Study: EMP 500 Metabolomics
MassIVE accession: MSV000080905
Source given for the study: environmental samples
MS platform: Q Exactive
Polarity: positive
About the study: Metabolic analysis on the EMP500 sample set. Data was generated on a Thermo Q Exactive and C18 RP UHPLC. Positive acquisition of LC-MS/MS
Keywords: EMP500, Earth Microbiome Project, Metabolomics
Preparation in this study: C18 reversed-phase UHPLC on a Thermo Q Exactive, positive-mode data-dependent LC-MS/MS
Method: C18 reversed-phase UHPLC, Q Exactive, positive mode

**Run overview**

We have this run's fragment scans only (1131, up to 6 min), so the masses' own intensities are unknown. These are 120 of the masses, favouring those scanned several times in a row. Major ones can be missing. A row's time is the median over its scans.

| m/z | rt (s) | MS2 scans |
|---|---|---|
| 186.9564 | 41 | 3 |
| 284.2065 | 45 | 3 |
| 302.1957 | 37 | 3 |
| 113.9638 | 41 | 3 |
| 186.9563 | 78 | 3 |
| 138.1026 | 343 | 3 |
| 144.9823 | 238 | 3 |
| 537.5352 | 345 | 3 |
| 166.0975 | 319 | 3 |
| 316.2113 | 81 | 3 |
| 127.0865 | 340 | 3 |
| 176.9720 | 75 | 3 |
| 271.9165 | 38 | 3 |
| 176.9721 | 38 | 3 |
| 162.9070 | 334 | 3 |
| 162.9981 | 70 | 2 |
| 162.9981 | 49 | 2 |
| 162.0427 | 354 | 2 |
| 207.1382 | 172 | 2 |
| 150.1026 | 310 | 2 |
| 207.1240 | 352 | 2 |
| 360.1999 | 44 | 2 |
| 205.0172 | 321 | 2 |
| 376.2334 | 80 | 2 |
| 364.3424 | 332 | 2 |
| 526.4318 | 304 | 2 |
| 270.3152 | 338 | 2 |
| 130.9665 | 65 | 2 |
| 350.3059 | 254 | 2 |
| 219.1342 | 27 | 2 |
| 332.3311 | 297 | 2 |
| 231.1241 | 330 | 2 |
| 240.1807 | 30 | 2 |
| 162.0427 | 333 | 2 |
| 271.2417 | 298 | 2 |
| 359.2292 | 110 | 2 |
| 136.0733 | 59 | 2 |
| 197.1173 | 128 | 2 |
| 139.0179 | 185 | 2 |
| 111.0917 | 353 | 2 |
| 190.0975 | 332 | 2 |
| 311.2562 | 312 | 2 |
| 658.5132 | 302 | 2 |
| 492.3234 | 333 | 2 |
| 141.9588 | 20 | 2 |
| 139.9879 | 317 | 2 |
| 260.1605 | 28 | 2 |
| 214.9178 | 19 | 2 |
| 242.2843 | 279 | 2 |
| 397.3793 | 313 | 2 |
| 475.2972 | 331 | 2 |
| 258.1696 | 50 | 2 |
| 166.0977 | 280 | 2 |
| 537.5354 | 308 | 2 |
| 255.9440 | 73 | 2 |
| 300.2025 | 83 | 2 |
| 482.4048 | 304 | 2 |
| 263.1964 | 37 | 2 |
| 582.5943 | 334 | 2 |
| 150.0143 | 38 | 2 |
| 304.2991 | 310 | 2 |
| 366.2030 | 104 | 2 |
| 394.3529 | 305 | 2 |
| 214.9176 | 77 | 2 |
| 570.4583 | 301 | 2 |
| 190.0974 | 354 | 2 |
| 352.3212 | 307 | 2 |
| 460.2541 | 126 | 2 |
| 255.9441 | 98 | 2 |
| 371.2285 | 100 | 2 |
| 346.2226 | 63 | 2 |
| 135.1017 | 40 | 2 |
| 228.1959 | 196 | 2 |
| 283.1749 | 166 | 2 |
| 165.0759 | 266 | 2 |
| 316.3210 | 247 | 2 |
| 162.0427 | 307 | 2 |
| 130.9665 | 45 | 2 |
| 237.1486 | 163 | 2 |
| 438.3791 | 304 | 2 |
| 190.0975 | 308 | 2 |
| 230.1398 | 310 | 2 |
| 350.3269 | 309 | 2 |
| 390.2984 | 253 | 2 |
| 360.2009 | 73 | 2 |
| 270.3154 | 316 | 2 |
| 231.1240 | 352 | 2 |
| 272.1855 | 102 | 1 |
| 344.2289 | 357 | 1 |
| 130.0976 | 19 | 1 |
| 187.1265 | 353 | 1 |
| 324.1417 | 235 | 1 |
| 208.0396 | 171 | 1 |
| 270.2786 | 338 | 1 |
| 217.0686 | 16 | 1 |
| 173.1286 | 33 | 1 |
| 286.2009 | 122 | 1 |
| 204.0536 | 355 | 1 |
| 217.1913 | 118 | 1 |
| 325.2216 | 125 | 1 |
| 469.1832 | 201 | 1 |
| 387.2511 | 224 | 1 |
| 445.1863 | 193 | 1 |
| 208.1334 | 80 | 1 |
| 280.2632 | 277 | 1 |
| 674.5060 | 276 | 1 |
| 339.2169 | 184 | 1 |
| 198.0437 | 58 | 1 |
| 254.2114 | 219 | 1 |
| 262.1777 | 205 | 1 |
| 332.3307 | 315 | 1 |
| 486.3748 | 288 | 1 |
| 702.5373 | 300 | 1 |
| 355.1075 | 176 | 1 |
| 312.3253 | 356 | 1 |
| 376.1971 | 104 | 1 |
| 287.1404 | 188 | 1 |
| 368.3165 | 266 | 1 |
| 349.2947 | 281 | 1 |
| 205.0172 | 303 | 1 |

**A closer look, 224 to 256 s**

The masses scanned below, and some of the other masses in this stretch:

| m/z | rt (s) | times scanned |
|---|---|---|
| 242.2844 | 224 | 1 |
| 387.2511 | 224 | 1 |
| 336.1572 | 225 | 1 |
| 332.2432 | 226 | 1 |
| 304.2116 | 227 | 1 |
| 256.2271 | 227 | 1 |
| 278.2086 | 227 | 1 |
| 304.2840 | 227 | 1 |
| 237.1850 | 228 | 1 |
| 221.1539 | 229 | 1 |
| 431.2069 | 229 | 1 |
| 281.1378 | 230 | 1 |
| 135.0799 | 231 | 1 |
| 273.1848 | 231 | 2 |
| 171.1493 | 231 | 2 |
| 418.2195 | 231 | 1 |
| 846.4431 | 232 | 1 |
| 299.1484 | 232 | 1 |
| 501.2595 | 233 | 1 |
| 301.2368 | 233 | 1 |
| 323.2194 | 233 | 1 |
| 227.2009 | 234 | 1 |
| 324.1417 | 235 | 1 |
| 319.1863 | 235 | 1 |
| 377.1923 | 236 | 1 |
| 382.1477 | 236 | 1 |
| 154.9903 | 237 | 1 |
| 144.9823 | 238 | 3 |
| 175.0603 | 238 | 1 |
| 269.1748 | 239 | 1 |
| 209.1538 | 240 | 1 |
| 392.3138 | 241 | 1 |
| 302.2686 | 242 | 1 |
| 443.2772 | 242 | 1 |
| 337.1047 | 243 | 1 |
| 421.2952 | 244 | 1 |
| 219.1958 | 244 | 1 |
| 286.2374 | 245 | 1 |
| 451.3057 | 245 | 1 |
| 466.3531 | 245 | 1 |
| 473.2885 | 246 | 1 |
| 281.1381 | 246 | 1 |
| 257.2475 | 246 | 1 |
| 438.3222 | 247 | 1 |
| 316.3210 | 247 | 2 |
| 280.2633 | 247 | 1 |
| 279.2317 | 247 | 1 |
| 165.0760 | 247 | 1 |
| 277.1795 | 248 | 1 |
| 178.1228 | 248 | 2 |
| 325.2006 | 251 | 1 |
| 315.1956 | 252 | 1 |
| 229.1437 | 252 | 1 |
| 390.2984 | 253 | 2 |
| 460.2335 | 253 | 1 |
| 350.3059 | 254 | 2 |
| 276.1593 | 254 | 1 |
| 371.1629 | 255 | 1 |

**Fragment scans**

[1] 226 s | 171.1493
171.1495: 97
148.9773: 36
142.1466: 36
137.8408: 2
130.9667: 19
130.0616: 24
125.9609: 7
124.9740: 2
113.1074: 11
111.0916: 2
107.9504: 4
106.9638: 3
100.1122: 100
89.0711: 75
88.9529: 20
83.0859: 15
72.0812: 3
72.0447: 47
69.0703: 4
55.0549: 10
Fragment formulas: 113.1074 C6H13N2+, 100.1122 C6H14N+, 89.0711 C3H9N2O+, 83.0859 C6H11+, 72.0447 C3H6NO+, 55.0549 C4H7+. Likely formula C9H18N2O ([M+H]+, ion C9H19N2O+). Confidence 0.90.
Chance of each structure for C9H18N2O [M+H]+: 3-Cyclohexyl-1,1-dimethylurea, CN(C)C(=O)NC1CCCCC1 33%; 1-Cyclohexyl-3-ethylurea, CCNC(=O)NC1CCCCC1 4%; other 63%

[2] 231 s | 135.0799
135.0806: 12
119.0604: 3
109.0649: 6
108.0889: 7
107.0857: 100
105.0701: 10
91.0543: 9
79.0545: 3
Mass differences fit CO to 107.0857, CH2O to 105.0701. Assigned ions: 107.0857 C8H11+, 105.0701 C8H9+. Likely formula C9H10O ([M+H]+, ion C9H11O+). Confidence 0.88. Likely class: Benzene and substituted derivatives.
Chance of each structure for C9H10O [M+H]+: 3,4-Dimethylbenzaldehyde, Cc1ccc(C=O)cc1C 15%; 2,4-Dimethylbenzaldehyde, Cc1ccc(C=O)c(C)c1 7%; 3,5-Dimethylbenzaldehyde, Cc1cc(C)cc(C=O)c1 4%; other 74%

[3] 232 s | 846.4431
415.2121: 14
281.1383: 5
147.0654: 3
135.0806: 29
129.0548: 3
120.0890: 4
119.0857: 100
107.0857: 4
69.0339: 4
Small ions: 135.0806 C9H11O+, 119.0857 C9H11+.

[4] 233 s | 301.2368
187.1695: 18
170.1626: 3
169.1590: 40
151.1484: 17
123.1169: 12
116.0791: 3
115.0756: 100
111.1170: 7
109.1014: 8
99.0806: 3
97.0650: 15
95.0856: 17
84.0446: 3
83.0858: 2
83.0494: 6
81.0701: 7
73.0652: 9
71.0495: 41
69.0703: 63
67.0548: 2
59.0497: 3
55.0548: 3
Likely formula C17H32O4 ([M+H]+, ion C17H33O4+). A better scan would help confirm this. Confidence 0.71.
Chance of each structure for C17H32O4 [M+H]+: methyl 16-hydroxy-9-oxohexadecanoate, COC(=O)CCCCCCCC(=O)CCCCCCCO 35%; methyl 16-hydroxy-8-oxohexadecanoate, COC(=O)CCCCCCC(=O)CCCCCCCCO 3%; other 62%

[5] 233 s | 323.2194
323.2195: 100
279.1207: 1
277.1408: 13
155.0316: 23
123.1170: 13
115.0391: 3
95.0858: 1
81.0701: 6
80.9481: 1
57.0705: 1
Comes out with scan 4, and the two masses fit one molecule, C17H32O4, as [M+H]+ there and [M+Na]+ here. So this ion is probably C17H32NaO4+.

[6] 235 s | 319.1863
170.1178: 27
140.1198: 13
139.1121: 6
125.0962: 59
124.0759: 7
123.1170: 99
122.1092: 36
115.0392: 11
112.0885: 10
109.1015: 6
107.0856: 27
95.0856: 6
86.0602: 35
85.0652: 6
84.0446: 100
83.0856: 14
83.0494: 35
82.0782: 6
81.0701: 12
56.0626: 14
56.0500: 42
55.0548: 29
Likely formula C14H23NO6 ([M+NH4]+, ion C14H27N2O6+). Confidence 0.90. Likely class: Fatty Acyls. This ion alone may not settle the call.

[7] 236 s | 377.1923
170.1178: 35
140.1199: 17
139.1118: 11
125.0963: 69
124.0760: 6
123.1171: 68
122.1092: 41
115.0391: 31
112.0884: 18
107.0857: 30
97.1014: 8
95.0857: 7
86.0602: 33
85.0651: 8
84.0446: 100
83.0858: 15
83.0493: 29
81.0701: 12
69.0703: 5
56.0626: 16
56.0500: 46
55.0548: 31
Tentative formulas, best first: C16H29N2O8+, score 0.53. If right, neutral C16H28N2O8, [M+H]+. Assuming C16H29N2O8+: peaks explained: 125.0963 C8H13O+, 123.1171 C9H15+, 84.0446 C4H6NO+.

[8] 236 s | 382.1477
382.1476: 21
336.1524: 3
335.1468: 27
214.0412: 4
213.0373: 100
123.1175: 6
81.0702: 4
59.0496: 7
Peaks explained: 213.0373 C7H10NaO6+, 59.0496 C3H7O+. Ion formula probably C16H25NNaO8+. Confidence 0.64.

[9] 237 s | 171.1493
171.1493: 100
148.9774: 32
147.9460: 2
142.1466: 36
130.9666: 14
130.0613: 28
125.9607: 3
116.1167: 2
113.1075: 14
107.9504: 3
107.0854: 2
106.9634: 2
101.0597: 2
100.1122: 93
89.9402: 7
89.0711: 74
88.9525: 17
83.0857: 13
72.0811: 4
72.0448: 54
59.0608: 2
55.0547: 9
Assigned ions: 100.1122 C6H14N+, 89.0711 C3H9N2O+, 72.0448 C3H6NO+. Likely formula C9H18N2O ([M+H]+, ion C9H19N2O+). Confidence 0.90.
Chance of each structure for C9H18N2O [M+H]+: 3-Cyclohexyl-1,1-dimethylurea, CN(C)C(=O)NC1CCCCC1 33%; 1-Cyclohexyl-3-ethylurea, CCNC(=O)NC1CCCCC1 4%; other 63%

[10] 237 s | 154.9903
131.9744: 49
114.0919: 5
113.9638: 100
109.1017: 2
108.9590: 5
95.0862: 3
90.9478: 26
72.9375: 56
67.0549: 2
Reads as inorganic or metal-containing ion. Confidence 0.80.

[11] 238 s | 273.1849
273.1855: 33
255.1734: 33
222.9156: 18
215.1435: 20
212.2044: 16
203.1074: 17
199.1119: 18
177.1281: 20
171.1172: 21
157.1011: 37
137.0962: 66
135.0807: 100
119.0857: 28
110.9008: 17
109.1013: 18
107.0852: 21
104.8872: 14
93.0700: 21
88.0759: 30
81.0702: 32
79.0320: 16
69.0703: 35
Fragment formulas: 157.1011 C12H13+, 137.0962 C9H13O+, 135.0807 C9H11O+. Ion formula C18H25O2+; adduct and structure open. Confidence 0.99. Likely class: Prenol lipids.

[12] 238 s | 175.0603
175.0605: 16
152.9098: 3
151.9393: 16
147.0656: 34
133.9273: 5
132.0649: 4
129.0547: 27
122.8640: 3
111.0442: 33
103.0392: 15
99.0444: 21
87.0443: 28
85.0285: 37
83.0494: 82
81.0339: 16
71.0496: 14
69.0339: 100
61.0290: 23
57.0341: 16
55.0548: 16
Assigned product ions: 147.0656 C6H11O4+, 111.0442 C6H7O2+, 87.0443 C4H7O2+, 85.0285 C4H5O2+, 83.0494 C5H7O+, 69.0339 C4H5O+. Ion formula C7H11O5+; adduct and structure open. Confidence 1.00.

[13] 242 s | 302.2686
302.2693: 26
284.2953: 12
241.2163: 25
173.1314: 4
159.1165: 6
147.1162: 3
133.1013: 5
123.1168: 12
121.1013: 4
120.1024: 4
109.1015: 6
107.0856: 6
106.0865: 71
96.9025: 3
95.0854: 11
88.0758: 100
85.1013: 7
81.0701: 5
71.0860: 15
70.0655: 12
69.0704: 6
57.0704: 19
Assigned ions: 241.2163 C15H29O2+, 106.0865 C4H12NO2+, 88.0758 C4H10NO+, 57.0704 C4H9+. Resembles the [M+H]+ spectrum of Lauryl diethanolamide (CCCCCCCCCCCC(=O)N(CCO)CCO, m/z 288.2533); the precursor differs by +CH2. Ion C17H36NO3+, neutral C17H35NO3. The formula is firmer than the structure.

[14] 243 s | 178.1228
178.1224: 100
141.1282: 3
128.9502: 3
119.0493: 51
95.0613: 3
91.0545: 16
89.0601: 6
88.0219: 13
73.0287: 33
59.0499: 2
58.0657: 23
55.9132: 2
Assigned ions: 119.0493 C8H7O+, 91.0545 C7H7+, 59.0499 C3H7O+, 58.0657 C3H8N+. Ion formula C11H16NO+; adduct and structure open. Confidence 1.00.
Chance of each structure for C11H16NO [M]+: trimethyl(phenacyl)azanium, C[N+](C)(C)CC(=O)c1ccccc1 40%; (2-formylphenyl)methyl-trimethylazanium, C[N+](C)(C)Cc1ccccc1C=O 14%; (3-formylphenyl)methyl-trimethylazanium, C[N+](C)(C)Cc1cccc(C=O)c1 10%; (4-formylphenyl)methyl-trimethylazanium, C[N+](C)(C)Cc1ccc(C=O)cc1 3%; other 33%

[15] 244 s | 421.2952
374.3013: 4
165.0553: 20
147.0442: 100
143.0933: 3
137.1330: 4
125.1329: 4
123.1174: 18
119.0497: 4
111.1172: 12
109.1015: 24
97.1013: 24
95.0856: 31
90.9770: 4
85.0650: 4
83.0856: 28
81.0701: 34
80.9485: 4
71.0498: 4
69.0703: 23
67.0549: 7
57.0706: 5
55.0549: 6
Ion formula C25H41O5+; adduct and structure open. Confidence 1.00.

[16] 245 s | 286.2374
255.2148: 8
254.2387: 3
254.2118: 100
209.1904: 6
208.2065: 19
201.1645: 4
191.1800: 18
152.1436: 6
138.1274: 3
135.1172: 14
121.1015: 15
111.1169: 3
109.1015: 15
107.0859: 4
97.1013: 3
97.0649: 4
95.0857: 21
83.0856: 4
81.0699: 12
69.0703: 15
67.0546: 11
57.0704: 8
Assigned ions: 254.2118 C15H28NO2+, 208.2065 C14H26N+, 191.1800 C14H23+, 121.1015 C9H13+, 109.1015 C8H13+, 95.0857 C7H11+. Likely formula C16H31NO3 ([M+H]+, ion C16H32NO3+). Confidence 0.96.

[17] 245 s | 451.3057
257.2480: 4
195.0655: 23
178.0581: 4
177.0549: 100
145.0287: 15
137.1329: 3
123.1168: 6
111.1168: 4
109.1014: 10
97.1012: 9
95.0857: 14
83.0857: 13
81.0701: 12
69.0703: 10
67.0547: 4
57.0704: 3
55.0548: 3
Fragment formulas: 195.0655 C10H11O4+, 177.0549 C10H9O3+, 145.0287 C9H5O2+. Likely formula C26H42O6 ([M+H]+, ion C26H43O6+). Confidence 0.98. Likely class: Fatty Acyls.

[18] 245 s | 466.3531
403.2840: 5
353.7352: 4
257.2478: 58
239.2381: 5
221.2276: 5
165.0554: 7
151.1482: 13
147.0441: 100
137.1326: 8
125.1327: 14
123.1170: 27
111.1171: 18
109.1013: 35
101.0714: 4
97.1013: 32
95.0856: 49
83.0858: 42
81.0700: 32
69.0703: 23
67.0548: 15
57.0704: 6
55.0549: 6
Fragment formulas: 257.2478 C16H33O2+, 147.0441 C9H7O2+. Likely formula C27H44O5 ([M+NH4]+, ion C27H48NO5+). Confidence 0.95.

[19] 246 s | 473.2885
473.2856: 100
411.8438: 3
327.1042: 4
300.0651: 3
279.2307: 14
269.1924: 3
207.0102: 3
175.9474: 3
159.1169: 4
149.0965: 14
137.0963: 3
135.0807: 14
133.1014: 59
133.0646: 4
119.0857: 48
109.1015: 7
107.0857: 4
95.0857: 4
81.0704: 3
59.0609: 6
Appears at about the same time as scan 17, and together they fit one molecule, C26H42O6, as [M+H]+ there and [M+Na]+ here. The ion is then C26H42NaO6+.

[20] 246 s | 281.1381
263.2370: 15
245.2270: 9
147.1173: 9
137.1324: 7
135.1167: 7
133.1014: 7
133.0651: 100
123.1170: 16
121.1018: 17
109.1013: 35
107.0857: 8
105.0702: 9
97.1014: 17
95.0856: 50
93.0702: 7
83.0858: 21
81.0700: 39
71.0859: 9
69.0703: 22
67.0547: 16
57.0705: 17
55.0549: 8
Ion formula C15H21O5+; adduct and structure open. Confidence 0.96.

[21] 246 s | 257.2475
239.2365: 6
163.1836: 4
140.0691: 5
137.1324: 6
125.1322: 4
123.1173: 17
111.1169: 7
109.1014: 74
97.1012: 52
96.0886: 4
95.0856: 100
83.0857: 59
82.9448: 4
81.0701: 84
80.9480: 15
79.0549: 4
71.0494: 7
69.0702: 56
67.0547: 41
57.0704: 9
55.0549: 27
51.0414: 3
Assigned ions: 109.1014 C8H13+, 95.0856 C7H11+, 81.0701 C6H9+. Ion formula C16H33O2+; adduct and structure open. Confidence 1.00. Likely class: Fatty Acyls.

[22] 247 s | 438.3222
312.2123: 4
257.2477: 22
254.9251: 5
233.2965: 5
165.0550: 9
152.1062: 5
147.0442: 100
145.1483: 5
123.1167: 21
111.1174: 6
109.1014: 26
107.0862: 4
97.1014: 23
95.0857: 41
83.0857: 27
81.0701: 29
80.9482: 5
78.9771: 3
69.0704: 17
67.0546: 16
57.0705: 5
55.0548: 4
Peaks explained: 147.0442 C9H7O2+, 109.1014 C8H13+, 97.1014 C7H13+, 95.0857 C7H11+, 83.0857 C6H11+, 81.0701 C6H9+. Likely formula C25H40O5 ([M+NH4]+, ion C25H44NO5+). Confidence 0.93.

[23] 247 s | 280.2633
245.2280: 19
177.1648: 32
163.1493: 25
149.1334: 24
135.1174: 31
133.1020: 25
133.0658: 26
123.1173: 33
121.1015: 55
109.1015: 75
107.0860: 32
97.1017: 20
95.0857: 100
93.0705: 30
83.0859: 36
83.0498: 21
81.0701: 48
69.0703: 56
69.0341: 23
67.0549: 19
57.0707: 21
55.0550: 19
Fragments: 109.1015 C8H13+, 95.0857 C7H11+. Ion formula C18H34NO+; adduct and structure open. Confidence 1.00. Likely class: Fatty Acyls.

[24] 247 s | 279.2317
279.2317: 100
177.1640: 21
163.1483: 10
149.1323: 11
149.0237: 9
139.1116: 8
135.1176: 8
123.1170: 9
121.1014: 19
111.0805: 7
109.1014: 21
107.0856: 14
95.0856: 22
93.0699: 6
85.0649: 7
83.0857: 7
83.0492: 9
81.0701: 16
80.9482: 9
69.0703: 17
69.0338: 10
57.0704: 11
Assigned product ions: 177.1640 C13H21+, 109.1014 C8H13+, 95.0856 C7H11+. Ion formula C18H31O2+; adduct and structure open. Confidence 1.00. Likely class: Fatty Acyls.

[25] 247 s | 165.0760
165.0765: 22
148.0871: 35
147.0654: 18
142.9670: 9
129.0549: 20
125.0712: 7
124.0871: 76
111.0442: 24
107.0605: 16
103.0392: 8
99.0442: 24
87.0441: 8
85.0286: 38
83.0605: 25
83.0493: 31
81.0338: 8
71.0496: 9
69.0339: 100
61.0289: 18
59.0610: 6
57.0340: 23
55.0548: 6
Assigned product ions: 85.0286 C4H5O2+, 83.0493 C5H7O+, 69.0339 C4H5O+. Likely formula C6H12O5 ([M+H]+, ion C6H13O5+). Confidence 0.91. Likely class: Organooxygen compounds.
Chance of each structure: 1,5-anhydro-glucitol, OCC1OCC(O)C(O)C1O as [M+H]+ 6%; 2-[(1R)-1,2-dihydroxyethyl]oxolane-3,4-diol, OCC(O)C1OCC(O)C1O as [M+H]+ 5%; Mannitol, OCC(O)C(O)C(O)C(O)CO as [M+H-H2O]+ 4%; Arabino-2-deoxyhexose, OCC1OC(O)CC(O)C1O as [M+H]+ 4%; other 81%

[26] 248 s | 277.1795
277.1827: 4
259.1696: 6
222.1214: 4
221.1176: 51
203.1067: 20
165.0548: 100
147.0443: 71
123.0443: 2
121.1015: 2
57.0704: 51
Peaks explained: 165.0548 C9H9O3+, 147.0443 C9H7O2+. Ion formula C17H25O3+; adduct and structure open. Confidence 1.00. Likely class: Cinnamic acids and derivatives.

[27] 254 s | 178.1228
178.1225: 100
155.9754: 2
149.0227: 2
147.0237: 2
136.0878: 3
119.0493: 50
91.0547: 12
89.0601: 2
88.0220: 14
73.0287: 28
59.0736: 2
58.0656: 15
Peaks explained: 119.0493 C8H7O+, 91.0547 C7H7+, 58.0656 C3H8N+. Ion formula C11H16NO+; adduct and structure open. Confidence 1.00.
Chance of each structure for C11H16NO [M]+: trimethyl(phenacyl)azanium, C[N+](C)(C)CC(=O)c1ccccc1 23%; (2-formylphenyl)methyl-trimethylazanium, C[N+](C)(C)Cc1ccccc1C=O 14%; (3-formylphenyl)methyl-trimethylazanium, C[N+](C)(C)Cc1cccc(C=O)c1 10%; (4-formylphenyl)methyl-trimethylazanium, C[N+](C)(C)Cc1ccc(C=O)cc1 3%; other 50%

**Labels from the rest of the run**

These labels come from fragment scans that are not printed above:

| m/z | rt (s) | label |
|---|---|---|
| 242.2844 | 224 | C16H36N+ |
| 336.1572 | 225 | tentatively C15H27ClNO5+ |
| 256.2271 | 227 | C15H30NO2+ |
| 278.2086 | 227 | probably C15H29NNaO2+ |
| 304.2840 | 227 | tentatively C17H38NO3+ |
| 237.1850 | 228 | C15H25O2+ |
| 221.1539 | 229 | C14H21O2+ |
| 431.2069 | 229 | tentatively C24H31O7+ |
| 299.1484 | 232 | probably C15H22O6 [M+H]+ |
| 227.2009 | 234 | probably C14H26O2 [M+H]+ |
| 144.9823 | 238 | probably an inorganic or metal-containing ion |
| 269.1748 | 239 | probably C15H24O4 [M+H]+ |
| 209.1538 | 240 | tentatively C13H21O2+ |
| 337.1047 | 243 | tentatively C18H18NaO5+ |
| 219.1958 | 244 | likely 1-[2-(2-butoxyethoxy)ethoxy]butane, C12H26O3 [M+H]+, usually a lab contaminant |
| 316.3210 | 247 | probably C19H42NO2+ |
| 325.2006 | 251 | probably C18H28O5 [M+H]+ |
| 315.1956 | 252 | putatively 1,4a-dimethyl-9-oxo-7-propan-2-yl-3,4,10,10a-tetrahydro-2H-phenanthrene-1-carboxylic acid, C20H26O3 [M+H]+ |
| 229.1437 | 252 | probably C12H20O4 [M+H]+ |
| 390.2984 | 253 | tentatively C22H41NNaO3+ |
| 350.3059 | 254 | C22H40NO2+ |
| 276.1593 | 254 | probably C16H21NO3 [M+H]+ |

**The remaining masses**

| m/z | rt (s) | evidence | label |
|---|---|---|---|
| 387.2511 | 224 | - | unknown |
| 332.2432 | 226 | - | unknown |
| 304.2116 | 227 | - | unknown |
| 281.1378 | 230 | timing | probably [M+H-H2O]+ of the molecule that gives 299.1484 (C15H22O6) |
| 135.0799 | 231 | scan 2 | probably C9H10O [M+H]+ |
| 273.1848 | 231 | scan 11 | C18H25O2+ |
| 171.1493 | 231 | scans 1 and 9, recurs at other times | probably C9H18N2O [M+H]+ (perhaps background, or a peak's tail) |
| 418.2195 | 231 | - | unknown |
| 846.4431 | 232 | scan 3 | unknown |
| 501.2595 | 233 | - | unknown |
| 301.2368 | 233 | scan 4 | probably C17H32O4 [M+H]+ |
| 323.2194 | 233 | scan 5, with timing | probably [M+Na]+ of the molecule that gives 301.2368 (C17H32O4) |
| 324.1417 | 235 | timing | probably [M+Na]+ of the molecule that gives 319.1863 (C14H23NO6) |
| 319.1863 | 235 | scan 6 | probably C14H23NO6 [M+NH4]+ |
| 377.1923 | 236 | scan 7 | unknown |
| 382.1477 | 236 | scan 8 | tentatively C16H25NNaO8+ |
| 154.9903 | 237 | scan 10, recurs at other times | probably an inorganic or metal-containing ion (perhaps background, or a peak's tail) |
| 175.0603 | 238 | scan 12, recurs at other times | C7H11O5+ (perhaps background, or a peak's tail) |
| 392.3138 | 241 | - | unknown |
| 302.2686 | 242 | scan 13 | probably C17H35NO3 [M+H]+ |
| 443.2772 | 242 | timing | probably [M+Na]+ of the molecule that gives 438.3222 (C25H40O5) |
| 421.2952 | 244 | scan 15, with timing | probably [M+H]+ of the molecule that gives 438.3222 (C25H40O5) |
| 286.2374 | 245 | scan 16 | probably C16H31NO3 [M+H]+ |
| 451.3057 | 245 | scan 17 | probably C26H42O6 [M+H]+ |
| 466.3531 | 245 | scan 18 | probably C27H44O5 [M+NH4]+ |
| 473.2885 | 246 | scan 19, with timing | probably [M+Na]+ of the molecule that gives 451.3057 (C26H42O6) |
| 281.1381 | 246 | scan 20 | C15H21O5+ |
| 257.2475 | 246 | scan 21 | C16H33O2+ |
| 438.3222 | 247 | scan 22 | probably C25H40O5 [M+NH4]+ |
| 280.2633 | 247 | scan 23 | C18H34NO+ |
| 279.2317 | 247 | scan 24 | C18H31O2+ |
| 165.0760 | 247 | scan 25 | probably C6H12O5 [M+H]+ |
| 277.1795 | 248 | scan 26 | C17H25O3+ |
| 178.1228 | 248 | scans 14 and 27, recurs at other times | C11H16NO+ (perhaps background, or a peak's tail) |
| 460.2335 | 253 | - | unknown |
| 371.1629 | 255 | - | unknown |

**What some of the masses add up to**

- At 232 s, 2 masses probably come from one molecule, C15H22O6: 299.1484 [M+H]+ and 281.1378 [M+H-H2O]+.
- At 233 s, 2 masses probably come from one molecule, C17H32O4: 301.2368 [M+H]+ and 323.2194 [M+Na]+.
- At 235 s, 2 masses probably come from one molecule, C14H23NO6: 319.1863 [M+NH4]+ and 324.1417 [M+Na]+.
- At 245 s, 2 masses probably come from one molecule, C26H42O6: 451.3057 [M+H]+ and 473.2885 [M+Na]+.
- At 247 s, 3 masses probably come from one molecule, C25H40O5: 438.3222 [M+NH4]+, 421.2952 [M+H]+ and 443.2772 [M+Na]+.